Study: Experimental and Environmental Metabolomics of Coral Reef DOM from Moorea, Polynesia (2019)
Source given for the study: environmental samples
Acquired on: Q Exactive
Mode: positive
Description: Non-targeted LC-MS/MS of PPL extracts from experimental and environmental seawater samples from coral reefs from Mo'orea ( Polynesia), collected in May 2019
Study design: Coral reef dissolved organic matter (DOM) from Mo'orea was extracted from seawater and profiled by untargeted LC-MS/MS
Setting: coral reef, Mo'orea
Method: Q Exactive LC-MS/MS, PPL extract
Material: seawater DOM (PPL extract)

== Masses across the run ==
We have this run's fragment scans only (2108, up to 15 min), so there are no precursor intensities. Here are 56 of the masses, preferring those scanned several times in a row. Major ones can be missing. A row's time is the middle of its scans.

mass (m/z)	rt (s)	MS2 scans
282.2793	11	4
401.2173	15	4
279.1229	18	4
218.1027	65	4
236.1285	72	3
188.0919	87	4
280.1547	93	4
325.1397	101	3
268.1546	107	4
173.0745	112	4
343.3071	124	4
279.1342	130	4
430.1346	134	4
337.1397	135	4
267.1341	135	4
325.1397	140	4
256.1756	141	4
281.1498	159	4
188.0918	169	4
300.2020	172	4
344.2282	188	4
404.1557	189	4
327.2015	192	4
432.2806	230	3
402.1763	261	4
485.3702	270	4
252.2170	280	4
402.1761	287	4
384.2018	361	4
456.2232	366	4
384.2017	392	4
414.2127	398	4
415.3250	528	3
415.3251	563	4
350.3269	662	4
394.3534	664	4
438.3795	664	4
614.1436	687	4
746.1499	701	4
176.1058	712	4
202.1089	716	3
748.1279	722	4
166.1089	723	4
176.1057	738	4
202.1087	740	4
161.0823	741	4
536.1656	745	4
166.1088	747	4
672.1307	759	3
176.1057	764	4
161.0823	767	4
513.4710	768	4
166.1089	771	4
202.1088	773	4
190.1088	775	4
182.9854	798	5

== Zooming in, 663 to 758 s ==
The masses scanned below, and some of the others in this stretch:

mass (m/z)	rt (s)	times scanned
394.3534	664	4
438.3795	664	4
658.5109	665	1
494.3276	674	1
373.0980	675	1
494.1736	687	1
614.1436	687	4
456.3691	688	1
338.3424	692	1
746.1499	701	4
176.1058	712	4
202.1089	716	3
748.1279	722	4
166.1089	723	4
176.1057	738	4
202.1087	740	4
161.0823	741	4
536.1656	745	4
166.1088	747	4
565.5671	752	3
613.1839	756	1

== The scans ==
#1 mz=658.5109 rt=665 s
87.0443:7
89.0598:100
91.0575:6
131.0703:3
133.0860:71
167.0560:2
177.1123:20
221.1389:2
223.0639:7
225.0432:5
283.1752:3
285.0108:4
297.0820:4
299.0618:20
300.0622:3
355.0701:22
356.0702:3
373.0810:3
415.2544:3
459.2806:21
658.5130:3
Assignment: Ion C33H72NO11+, likely [M+NH4]+ of C33H68O11; structure open.
Peak assignments:
  87.0443 C4H7O2+
  89.0598 C4H9O2+
  133.0860 C6H13O3+
  177.1123 C8H17O4+
  459.2806 C20H43O11+
  658.5130 precursor

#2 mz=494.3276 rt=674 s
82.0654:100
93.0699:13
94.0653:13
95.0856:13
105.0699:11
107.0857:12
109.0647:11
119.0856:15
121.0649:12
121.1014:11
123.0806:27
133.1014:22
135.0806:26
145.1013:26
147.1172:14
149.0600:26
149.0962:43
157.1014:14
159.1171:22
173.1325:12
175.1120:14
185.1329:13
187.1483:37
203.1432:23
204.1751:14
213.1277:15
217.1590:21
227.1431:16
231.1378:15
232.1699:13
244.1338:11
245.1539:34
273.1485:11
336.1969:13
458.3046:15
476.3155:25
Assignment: Ion formula probably C31H44NO4+.
Peak assignments:
  82.0654 C5H8N+
  93.0699 C7H9+
  94.0653 C6H8N+
  95.0856 C7H11+
  105.0699 C8H9+
  107.0857 C8H11+
  109.0647 C7H9O+
  119.0856 C9H11+
  121.0649 C8H9O+
  121.1014 C9H13+
  123.0806 C8H11O+
  133.1014 C10H13+
  135.0806 C9H11O+
  145.1013 C11H13+
  147.1172 C11H15+
  149.0600 C9H9O2+
  149.0962 C10H13O+
  157.1014 C12H13+
  159.1171 C12H15+
  173.1325 C13H17+
  175.1120 C12H15O+
  185.1329 C14H17+
  187.1483 C14H19+
  203.1432 C14H19O+
  204.1751 C14H22N+
  213.1277 C15H17O+
  217.1590 C15H21O+
  227.1431 C16H19O+
  231.1378 C15H19O2+
  232.1699 C15H22NO+
  244.1338 C15H18NO2+
  245.1539 C16H21O2+
  273.1485 C17H21O3+
  336.1969 C22H26NO2+
  458.3046 C31H40NO2+
  476.3155 C31H42NO3+

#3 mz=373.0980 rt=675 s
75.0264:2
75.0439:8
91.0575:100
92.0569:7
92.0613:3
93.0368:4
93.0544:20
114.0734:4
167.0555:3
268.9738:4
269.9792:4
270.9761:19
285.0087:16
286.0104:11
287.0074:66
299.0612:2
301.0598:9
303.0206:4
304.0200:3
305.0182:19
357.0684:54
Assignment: Small ions: 93.0544 C3H9O3+, 75.0439 C3H7O2+.

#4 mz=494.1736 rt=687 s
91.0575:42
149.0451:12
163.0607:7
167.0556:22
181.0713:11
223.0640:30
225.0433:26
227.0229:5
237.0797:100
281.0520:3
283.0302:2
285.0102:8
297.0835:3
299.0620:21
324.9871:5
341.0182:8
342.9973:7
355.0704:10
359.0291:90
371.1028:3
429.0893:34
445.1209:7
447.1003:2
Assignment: Likely siloxane background ion.

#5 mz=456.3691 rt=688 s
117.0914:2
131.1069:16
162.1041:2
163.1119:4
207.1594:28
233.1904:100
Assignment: Ion formula probably C26H50NO5+. Likely class: Benzene and substituted derivatives.
Peak assignments:
  131.1069 C7H15O2+
  207.1594 C10H23O4+
  233.1904 C16H25O+

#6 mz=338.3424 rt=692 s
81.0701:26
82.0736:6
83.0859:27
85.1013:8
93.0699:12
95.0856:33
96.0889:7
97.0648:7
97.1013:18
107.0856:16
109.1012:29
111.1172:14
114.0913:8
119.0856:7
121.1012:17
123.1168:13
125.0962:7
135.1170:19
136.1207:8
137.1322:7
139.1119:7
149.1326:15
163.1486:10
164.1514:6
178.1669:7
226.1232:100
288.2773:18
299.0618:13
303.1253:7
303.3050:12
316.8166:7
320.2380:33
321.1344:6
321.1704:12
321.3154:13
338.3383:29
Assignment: Composition C22H44NO+; not identified further.
Peak assignments:
  81.0701 C6H9+
  83.0859 C6H11+
  85.1013 C6H13+
  93.0699 C7H9+
  95.0856 C7H11+
  97.0648 C6H9O+
  97.1013 C7H13+
  107.0856 C8H11+
  109.1012 C8H13+
  111.1172 C8H15+
  114.0913 C6H12NO+
  119.0856 C9H11+
  121.1012 C9H13+
  123.1168 C9H15+
  125.0962 C8H13O+
  135.1170 C10H15+
  137.1322 C10H17+
  139.1119 C9H15O+
  149.1326 C11H17+
  163.1486 C12H19+
  303.3050 C22H39+
  321.3154 C22H41O+
  338.3383 precursor

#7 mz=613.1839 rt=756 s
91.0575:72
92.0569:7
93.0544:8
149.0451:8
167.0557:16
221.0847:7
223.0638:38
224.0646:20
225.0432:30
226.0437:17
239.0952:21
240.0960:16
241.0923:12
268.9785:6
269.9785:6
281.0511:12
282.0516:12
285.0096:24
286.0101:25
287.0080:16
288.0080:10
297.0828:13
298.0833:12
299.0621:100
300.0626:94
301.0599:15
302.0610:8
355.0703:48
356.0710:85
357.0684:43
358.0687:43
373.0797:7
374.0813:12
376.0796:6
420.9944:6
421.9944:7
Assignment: Small ions: 93.0544 C3H9O3+.

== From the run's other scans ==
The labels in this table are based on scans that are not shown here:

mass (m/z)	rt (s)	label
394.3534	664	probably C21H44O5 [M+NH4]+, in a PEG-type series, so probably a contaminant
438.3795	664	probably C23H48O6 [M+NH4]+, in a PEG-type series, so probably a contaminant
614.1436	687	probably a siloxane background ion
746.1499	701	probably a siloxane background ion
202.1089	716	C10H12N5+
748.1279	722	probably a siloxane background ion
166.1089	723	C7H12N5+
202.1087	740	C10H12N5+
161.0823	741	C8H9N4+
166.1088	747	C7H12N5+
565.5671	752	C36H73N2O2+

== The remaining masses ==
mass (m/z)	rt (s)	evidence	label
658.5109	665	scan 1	probably C33H68O11 [M+NH4]+
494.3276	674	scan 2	tentatively C31H44NO4+
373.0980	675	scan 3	not assigned
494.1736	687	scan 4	probably a siloxane background ion
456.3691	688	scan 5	tentatively C26H50NO5+
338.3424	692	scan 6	C22H44NO+
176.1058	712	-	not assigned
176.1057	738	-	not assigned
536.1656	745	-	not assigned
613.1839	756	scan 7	not assigned